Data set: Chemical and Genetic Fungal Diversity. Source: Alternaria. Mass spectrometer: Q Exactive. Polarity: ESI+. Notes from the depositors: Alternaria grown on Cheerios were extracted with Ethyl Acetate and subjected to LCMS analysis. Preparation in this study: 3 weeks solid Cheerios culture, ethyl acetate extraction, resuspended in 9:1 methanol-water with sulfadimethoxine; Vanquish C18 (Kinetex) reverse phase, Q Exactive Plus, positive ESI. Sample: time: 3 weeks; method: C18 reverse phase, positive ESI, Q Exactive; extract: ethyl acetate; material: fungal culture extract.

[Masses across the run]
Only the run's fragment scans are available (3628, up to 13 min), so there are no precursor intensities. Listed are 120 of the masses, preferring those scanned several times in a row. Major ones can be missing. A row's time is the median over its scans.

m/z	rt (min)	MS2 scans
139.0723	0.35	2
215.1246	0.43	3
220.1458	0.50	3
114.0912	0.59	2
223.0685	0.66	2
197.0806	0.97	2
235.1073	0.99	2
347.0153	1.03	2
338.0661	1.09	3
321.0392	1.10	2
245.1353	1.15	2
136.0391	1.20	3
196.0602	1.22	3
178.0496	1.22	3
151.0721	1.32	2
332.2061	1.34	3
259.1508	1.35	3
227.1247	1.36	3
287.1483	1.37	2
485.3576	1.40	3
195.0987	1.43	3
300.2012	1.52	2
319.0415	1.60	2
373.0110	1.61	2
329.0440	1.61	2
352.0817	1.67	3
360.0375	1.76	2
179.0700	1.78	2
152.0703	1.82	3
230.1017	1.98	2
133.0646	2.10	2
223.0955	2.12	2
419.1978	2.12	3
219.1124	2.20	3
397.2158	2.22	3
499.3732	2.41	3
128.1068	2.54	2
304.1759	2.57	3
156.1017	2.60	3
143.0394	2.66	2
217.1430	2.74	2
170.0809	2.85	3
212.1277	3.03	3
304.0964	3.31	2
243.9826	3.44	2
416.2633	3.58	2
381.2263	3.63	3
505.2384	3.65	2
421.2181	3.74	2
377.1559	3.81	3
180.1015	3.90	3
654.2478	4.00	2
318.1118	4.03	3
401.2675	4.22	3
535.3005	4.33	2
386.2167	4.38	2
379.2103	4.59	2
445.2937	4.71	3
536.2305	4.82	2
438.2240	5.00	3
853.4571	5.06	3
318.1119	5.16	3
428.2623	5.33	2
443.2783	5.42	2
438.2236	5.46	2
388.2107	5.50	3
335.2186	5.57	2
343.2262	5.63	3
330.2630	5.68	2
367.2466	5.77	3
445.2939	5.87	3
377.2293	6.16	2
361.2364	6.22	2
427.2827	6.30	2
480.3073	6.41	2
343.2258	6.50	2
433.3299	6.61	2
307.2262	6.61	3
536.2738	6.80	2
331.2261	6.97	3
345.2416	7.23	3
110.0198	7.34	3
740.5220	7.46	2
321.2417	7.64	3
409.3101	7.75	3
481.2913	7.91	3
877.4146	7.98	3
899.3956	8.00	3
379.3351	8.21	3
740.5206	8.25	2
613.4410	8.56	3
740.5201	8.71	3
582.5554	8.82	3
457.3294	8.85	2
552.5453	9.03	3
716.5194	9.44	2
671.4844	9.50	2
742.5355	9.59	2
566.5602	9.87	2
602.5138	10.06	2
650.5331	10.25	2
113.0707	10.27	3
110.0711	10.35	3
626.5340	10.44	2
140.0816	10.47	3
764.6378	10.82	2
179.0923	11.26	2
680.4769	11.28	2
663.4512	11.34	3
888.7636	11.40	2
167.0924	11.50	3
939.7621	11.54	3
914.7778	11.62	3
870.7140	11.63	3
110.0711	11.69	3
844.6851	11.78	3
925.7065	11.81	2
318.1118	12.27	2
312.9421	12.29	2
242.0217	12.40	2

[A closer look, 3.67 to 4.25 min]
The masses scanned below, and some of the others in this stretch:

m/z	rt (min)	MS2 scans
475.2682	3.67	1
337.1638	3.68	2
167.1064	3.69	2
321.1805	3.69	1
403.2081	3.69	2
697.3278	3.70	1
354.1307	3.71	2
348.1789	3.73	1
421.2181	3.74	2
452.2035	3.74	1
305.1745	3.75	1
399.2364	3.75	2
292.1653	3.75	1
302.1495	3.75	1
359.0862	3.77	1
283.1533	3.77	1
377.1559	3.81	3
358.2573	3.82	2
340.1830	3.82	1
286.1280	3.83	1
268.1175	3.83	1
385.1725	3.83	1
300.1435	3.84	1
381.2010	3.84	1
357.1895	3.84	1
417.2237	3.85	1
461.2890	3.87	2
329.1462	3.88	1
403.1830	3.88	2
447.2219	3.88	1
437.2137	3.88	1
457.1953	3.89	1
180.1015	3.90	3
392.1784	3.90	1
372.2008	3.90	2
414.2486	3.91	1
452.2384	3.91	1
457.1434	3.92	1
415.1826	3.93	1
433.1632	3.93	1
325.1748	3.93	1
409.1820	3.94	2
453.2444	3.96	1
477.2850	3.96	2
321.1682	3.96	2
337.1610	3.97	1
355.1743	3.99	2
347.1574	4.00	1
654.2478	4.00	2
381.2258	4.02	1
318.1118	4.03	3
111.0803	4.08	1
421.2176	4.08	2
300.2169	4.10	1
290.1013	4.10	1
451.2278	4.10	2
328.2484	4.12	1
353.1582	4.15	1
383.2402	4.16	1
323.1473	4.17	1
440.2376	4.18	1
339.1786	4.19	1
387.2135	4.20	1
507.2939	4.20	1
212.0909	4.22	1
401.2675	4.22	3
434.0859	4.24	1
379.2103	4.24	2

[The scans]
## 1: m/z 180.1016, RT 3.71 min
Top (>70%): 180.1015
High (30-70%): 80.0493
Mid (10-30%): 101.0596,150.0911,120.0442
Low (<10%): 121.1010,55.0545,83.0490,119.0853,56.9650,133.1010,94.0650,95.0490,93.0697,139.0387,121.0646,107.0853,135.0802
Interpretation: The ion is C10H14NO2+. Estimated probability 0.99.
Assigned peaks:
- m/z 55.0545 C4H7+
- m/z 80.0493 C5H6N+
- m/z 83.0490 C5H7O+ (loss of C5H7NO)
- m/z 93.0697 C7H9+ (loss of C3H5NO2)
- m/z 94.0650 C6H8N+ (loss of C4H6O2)
- m/z 95.0490 C6H7O+ (loss of C4H7NO)
- m/z 101.0596 C5H9O2+ (loss of C5H5N)
- m/z 107.0853 C8H11+ (loss of C2H3NO2)
- m/z 119.0853 C9H11+ (loss of CH3NO2)
- m/z 120.0442 C7H6NO+ (loss of C3H8O)
- m/z 121.0646 C8H9O+ (loss of C2H5NO)
- m/z 135.0802 C9H11O+ (loss of CH3NO)
- m/z 150.0911 C9H12NO+ (loss of CH2O)
- m/z 180.1015 C10H14NO2+ (precursor)

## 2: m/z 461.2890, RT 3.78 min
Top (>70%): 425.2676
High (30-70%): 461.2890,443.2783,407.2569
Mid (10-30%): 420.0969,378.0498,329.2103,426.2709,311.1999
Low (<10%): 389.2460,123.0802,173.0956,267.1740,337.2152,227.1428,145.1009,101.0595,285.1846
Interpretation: The ion is C27H41O6+. Estimated probability 0.97.
Assigned peaks:
- m/z 101.0595 C5H9O2+
- m/z 123.0802 C8H11O+
- m/z 145.1009 C11H13+
- m/z 173.0956 C12H13O+
- m/z 227.1428 C16H19O+
- m/z 267.1740 C19H23O+
- m/z 285.1846 C19H25O2+
- m/z 311.1999 C21H27O2+
- m/z 329.2103 C21H29O3+
- m/z 389.2460 C27H33O2+
- m/z 407.2569 C27H35O3+ (loss of 3 H2O)
- m/z 425.2676 C27H37O4+ (loss of 2 H2O)
- m/z 443.2783 C27H39O5+ (loss of H2O)
- m/z 461.2890 C27H41O6+ (precursor)

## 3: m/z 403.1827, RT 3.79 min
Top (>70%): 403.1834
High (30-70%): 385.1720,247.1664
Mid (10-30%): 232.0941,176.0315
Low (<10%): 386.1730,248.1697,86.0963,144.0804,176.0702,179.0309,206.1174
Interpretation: Ranked ion formulas (unconfirmed): C19H28N2NaO6+ 0.32. Mass differences fit H2O to 385.1720. By mass alone: 144.0804 C10H10N+, 86.0963 C5H12N+.

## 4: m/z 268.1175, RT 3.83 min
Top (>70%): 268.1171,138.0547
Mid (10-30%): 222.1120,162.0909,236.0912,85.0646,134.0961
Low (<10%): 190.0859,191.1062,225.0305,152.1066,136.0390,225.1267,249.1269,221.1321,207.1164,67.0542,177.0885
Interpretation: Best ion formula, uncertain: C13H18NO5+. Estimated probability 0.81.
Assigned peaks:
- m/z 67.0542 C5H7+
- m/z 85.0646 C5H9O+
- m/z 134.0961 C9H12N+
- m/z 136.0390 C7H6NO2+
- m/z 138.0547 C7H8NO2+
- m/z 152.1066 C9H14NO+
- m/z 162.0909 C10H12NO+
- m/z 190.0859 C11H12NO2+ (loss of C2H6O3)
- m/z 191.1062 C12H15O2+ (loss of CH3NO3)
- m/z 222.1120 C12H16NO3+ (loss of CH2O2)
- m/z 236.0912 C12H14NO4+ (loss of CH4O)
- m/z 268.1171 C13H18NO5+ (precursor)

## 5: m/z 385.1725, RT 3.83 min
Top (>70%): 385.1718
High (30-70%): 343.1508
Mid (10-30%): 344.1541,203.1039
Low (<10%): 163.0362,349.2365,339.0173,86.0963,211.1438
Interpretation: Best ion formula, uncertain: C19H26N2NaO5+. This ion alone may not settle the call. Estimated probability 0.69.
Assigned peaks:
- m/z 86.0963 C5H12N+
- m/z 163.0362 C7H8NaO3+
- m/z 203.1039 C11H16NaO2+
- m/z 211.1438 C11H19N2O2+
- m/z 343.1508 C18H24NaO5+ (loss of CH2N2)
- m/z 385.1718 C19H26N2NaO5+ (precursor)

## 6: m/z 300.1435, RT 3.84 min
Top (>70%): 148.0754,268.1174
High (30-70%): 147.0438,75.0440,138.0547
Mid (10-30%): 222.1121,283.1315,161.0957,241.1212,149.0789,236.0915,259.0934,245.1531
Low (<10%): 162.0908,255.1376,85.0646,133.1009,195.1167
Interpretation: C14H22NO6+; most likely C14H21NO6 as [M+H]+. No structure assigned. Estimated probability 0.87.
Assigned peaks:
- m/z 75.0440 C3H7O2+
- m/z 85.0646 C5H9O+
- m/z 133.1009 C10H13+
- m/z 138.0547 C7H8NO2+
- m/z 147.0438 C9H7O2+
- m/z 148.0754 C9H10NO+
- m/z 161.0957 C11H13O+
- m/z 162.0908 C10H12NO+
- m/z 222.1121 C12H16NO3+ (loss of C2H6O3)
- m/z 236.0915 C12H14NO4+
- m/z 268.1174 C13H18NO5+ (loss of CH4O)

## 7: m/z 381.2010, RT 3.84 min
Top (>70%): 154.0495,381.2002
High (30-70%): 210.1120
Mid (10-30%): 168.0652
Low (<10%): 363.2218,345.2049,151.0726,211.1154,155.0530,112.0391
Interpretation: Ranked ion formulas (unconfirmed): C19H29N2O6+ 0.26. By mass alone: 168.0652 C8H10NO3+, 154.0495 C7H8NO3+.

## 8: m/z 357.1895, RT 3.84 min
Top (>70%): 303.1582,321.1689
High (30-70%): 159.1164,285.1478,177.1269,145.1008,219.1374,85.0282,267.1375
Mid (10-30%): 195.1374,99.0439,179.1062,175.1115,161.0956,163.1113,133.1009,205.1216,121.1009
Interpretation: C18H29O7+; most likely C18H28O7 as [M+H]+. No structure assigned. Estimated probability 0.80.
Assigned peaks:
- m/z 85.0282 C4H5O2+
- m/z 99.0439 C5H7O2+
- m/z 133.1009 C10H13+
- m/z 145.1008 C11H13+
- m/z 159.1164 C12H15+
- m/z 161.0956 C11H13O+
- m/z 163.1113 C11H15O+
- m/z 175.1115 C12H15O+
- m/z 177.1269 C12H17O+
- m/z 179.1062 C11H15O2+
- m/z 195.1374 C12H19O2+
- m/z 205.1216 C13H17O2+
- m/z 219.1374 C14H19O2+
- m/z 267.1375 C18H19O2+
- m/z 285.1478 C18H21O3+
- m/z 303.1582 C18H23O4+ (loss of 3 H2O)
- m/z 321.1689 C18H25O5+ (loss of 2 H2O)

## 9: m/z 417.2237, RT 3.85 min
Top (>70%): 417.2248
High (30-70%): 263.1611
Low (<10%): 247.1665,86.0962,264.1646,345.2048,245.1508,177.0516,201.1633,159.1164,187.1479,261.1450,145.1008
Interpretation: By mass alone: 159.1164 C12H15+, 86.0962 C5H12N+.

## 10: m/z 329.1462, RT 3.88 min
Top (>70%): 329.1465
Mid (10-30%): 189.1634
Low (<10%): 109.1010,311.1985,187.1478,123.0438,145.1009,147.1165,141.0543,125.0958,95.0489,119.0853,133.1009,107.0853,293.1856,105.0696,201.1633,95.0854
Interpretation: C16H22N2NaO4+; most likely C16H22N2O4 as [M+Na]+. No structure assigned. This scan alone may not settle the call. Estimated probability 0.91.
Assigned peaks:
- m/z 95.0489 C6H7O+
- m/z 95.0854 C7H11+
- m/z 105.0696 C8H9+
- m/z 107.0853 C8H11+
- m/z 109.1010 C8H13+
- m/z 119.0853 C9H11+
- m/z 123.0438 C7H7O2+
- m/z 125.0958 C8H13O+
- m/z 133.1009 C10H13+
- m/z 141.0543 C7H9O3+
- m/z 145.1009 C11H13+
- m/z 147.1165 C11H15+
- m/z 187.1478 C14H19+
- m/z 189.1634 C14H21+
- m/z 201.1633 C15H21+
- m/z 329.1465 C16H22N2NaO4+ (precursor)

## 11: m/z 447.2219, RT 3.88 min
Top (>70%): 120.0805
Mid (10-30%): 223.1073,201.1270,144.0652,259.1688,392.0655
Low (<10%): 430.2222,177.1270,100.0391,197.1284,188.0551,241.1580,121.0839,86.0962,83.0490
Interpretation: The ion is C22H31N4O6+. Estimated probability 0.93. Likely class: Polypeptides. This scan alone may not settle the call.
Assigned peaks:
- m/z 83.0490 C5H7O+
- m/z 86.0962 C5H12N+
- m/z 100.0391 C4H6NO2+
- m/z 120.0805 C8H10N+
- m/z 144.0652 C6H10NO3+
- m/z 177.1270 C12H17O+
- m/z 188.0551 C7H10NO5+
- m/z 197.1284 C10H17N2O2+
- m/z 201.1270 C14H17O+
- m/z 223.1073 C11H15N2O3+
- m/z 241.1580 C17H21O+
- m/z 259.1688 C17H23O2+

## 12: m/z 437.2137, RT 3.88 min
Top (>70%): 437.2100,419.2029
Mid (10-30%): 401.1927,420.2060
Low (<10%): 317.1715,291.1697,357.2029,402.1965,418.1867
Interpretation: Mass differences fit H2O to 419.2029, 2 H2O to 401.1927.

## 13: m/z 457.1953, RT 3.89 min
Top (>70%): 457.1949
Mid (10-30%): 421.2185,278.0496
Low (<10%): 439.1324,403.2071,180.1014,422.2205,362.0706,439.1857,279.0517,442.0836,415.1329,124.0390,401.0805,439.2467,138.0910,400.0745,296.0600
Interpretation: Best ion formula, uncertain: C24H29N2O7+. This scan alone may not settle the call.

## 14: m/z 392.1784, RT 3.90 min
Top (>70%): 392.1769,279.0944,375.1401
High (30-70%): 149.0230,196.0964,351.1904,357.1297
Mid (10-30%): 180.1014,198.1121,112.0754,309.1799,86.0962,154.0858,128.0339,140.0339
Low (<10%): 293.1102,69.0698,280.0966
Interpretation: Best ion formula, uncertain: C17H27N3NaO6+. This scan alone may not settle the call. Estimated probability 0.72.
Assigned peaks:
- m/z 69.0698 C5H9+
- m/z 86.0962 C5H12N+
- m/z 112.0754 C6H10NO+
- m/z 128.0339 C5H6NO3+
- m/z 140.0339 C6H6NO3+
- m/z 149.0230 C8H5O3+
- m/z 154.0858 C8H12NO2+
- m/z 180.1014 C10H14NO2+
- m/z 196.0964 C10H14NO3+
- m/z 198.1121 C10H16NO3+
- m/z 279.0944 C11H16N2NaO5+
- m/z 293.1102 C12H18N2NaO5+ (loss of C5H9NO)
- m/z 309.1799 C16H25N2O4+ (loss of CH2NNaO2)
- m/z 392.1769 C17H27N3NaO6+ (precursor)

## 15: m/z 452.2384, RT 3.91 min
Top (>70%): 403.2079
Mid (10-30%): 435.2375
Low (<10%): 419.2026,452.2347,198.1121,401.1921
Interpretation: Best ion formula, uncertain: C22H34N3O7+. This ion alone may not settle the call.

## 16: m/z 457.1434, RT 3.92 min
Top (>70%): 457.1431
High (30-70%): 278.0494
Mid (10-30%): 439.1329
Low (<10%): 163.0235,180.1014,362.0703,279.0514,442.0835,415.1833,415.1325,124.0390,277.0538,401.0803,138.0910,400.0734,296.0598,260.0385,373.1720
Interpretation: Mass differences fit H2O to 439.1329. By mass alone: 138.0910 C8H12NO+, 124.0390 C6H6NO2+.

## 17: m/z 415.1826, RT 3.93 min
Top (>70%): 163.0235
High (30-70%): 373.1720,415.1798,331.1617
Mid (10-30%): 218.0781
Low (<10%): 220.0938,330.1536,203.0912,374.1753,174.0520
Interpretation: Best ion formula, uncertain: C20H28N2NaO6+. This ion alone may not settle the call. Estimated probability 0.69.
Assigned peaks:
- m/z 163.0235 C5H7O6+
- m/z 174.0520 C8H9NNaO2+
- m/z 203.0912 C9H15O5+
- m/z 218.0781 C10H13NNaO3+
- m/z 220.0938 C10H15NNaO3+
- m/z 331.1617 C16H24N2NaO4+ (loss of C4H4O2)
- m/z 373.1720 C18H26N2NaO5+ (loss of C2H2O)
- m/z 415.1798 C20H28N2NaO6+ (precursor)

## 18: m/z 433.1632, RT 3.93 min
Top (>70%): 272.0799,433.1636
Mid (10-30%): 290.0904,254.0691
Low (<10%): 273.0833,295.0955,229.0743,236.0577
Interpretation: Ranked ion formulas (unconfirmed): C18H29N2O8S+ 0.10.

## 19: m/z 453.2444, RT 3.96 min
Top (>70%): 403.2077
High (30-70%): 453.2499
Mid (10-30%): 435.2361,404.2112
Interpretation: Best ion formula, uncertain: C22H38NaO8+. Estimated probability 0.51.

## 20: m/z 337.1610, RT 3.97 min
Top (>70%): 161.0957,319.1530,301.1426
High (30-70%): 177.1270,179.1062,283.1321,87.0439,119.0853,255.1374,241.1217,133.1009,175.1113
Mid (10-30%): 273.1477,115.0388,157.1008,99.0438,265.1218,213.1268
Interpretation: By mass alone: 157.1008 C12H13+, 133.1009 C10H13+, 119.0853 C9H11+, 115.0388 C5H7O3+, 99.0438 C5H7O2+, 87.0439 C4H7O2+.

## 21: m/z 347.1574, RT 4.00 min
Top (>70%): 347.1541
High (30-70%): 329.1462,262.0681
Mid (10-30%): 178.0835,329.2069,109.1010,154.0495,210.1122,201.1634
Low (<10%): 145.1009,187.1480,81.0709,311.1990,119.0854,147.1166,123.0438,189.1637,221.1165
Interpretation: Mass differences fit H2O to 329.1462. By mass alone: 154.0495 C7H8NO3+, 147.1166 C11H15+, 145.1009 C11H13+, 123.0438 C7H7O2+, 119.0854 C9H11+, 109.1010 C8H13+.

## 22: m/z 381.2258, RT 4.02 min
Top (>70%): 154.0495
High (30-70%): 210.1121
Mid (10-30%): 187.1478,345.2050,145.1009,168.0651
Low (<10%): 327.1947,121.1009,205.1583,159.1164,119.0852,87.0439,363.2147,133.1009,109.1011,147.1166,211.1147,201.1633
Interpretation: C21H33O6+; most likely C21H32O6 as [M+H]+. No structure assigned. Some main peaks are unassigned, so the spectrum may be mixed.

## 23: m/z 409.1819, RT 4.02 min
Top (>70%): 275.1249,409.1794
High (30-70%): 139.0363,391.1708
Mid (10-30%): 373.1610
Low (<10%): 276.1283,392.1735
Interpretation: Mass differences fit H2O to 391.1708, 2 H2O to 373.1610.

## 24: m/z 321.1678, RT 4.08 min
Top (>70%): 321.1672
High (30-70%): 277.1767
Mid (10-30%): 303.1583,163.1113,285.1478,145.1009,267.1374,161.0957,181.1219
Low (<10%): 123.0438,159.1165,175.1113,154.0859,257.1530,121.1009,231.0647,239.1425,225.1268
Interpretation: C18H25O5+; most likely C18H24O5 as [M+H]+. No structure assigned. Estimated probability 0.93.
Assigned peaks:
- m/z 123.0438 C7H7O2+
- m/z 145.1009 C11H13+
- m/z 159.1165 C12H15+
- m/z 161.0957 C11H13O+
- m/z 163.1113 C11H15O+
- m/z 175.1113 C12H15O+
- m/z 181.1219 C11H17O2+
- m/z 225.1268 C16H17O+
- m/z 239.1425 C17H19O+
- m/z 257.1530 C17H21O2+ (loss of CH2O2 + H2O)
- m/z 267.1374 C18H19O2+ (loss of 3 H2O)
- m/z 285.1478 C18H21O3+ (loss of 2 H2O)
- m/z 303.1583 C18H23O4+ (loss of H2O)
- m/z 321.1672 C18H25O5+ (precursor)
Candidates for C18H24O5 [M+H]+, with the chance of each:
- CC12CCC3C(CCC4(O)C(O)C(=O)C=CC34O)C1CCC2=O: 0.04
- Tricycloalternarene L, CC(CCC(=O)O)C1=CCC2(C)OC3=C(CC12)C(=O)CCC3O: 0.03
- Tricycloalternarene a, CC(CCC(=O)O)C1=CCC2(C)OC3=C(CC12)C(=O)C(O)CC3: 0.03
- not listed: 0.90

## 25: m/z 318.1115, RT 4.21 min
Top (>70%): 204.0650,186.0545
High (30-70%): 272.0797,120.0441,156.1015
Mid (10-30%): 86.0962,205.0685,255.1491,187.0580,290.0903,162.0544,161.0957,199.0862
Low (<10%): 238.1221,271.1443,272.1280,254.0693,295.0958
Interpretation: By mass alone: 156.1015 C8H14NO2+, 86.0962 C5H12N+.

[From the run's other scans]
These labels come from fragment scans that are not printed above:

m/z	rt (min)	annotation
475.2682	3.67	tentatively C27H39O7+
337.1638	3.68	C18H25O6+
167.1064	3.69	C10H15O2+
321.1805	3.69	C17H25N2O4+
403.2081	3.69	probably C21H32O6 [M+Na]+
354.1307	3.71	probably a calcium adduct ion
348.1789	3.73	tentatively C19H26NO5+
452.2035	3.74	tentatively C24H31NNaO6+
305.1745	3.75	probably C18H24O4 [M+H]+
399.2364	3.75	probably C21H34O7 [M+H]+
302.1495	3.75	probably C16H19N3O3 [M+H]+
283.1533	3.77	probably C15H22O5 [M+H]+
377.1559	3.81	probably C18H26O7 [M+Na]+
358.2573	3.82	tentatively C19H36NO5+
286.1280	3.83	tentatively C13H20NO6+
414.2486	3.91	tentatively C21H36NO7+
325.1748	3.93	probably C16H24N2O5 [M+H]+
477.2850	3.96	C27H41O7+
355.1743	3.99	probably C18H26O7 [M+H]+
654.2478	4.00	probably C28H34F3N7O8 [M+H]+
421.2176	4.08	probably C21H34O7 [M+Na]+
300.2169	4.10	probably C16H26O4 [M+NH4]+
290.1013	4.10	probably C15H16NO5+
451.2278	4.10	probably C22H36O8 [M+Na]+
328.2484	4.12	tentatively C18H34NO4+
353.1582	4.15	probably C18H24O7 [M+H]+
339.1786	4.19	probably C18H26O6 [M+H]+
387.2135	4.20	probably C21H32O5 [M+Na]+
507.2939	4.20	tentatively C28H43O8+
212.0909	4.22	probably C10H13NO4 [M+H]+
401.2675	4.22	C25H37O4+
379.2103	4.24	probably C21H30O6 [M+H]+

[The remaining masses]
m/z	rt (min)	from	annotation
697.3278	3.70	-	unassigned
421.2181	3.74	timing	probably [M+Na]+ of the molecule that gives 399.2364 (C21H34O7)
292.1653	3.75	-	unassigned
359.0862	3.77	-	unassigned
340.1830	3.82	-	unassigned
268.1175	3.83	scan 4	tentatively C13H18NO5+
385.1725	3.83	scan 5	tentatively C19H26N2NaO5+
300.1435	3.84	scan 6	probably C14H21NO6 [M+H]+
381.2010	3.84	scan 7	unassigned
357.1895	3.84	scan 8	probably C18H28O7 [M+H]+
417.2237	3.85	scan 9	unassigned
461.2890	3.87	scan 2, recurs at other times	C27H41O6+ (perhaps background, or a peak's tail)
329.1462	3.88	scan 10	probably C16H22N2O4 [M+Na]+
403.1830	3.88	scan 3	unassigned
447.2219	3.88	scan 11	probably C22H31N4O6+
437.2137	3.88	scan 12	unassigned
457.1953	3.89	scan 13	tentatively C24H29N2O7+
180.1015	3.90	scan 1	C10H14NO2+
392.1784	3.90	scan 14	tentatively C17H27N3NaO6+
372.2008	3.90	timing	probably [M+NH4]+ of the molecule that gives 355.1743 (C18H26O7)
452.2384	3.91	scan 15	tentatively C22H34N3O7+
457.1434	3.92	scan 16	unassigned
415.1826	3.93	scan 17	tentatively C20H28N2NaO6+
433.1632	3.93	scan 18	unassigned
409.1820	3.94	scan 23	unassigned
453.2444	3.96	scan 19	tentatively C22H38NaO8+
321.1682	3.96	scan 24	probably C18H24O5 [M+H]+
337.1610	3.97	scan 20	unassigned
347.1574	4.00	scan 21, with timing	probably [M+Na]+ of the molecule that gives 325.1748 (C16H24N2O5)
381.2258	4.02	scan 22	probably C21H32O6 [M+H]+ (the spectrum may be mixed)
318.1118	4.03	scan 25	unassigned
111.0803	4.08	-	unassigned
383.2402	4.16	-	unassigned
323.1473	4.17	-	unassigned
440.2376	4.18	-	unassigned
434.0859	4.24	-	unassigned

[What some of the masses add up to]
- At 3.75 min, 2 masses probably come from one molecule, C21H34O7: 399.2364 [M+H]+ and 421.2181 [M+Na]+.
- At 3.93 min, 2 masses probably come from one molecule, C16H24N2O5: 325.1748 [M+H]+ and 347.1574 [M+Na]+.
- At 3.99 min, 2 masses probably come from one molecule, C18H26O7: 355.1743 [M+H]+ and 372.2008 [M+NH4]+.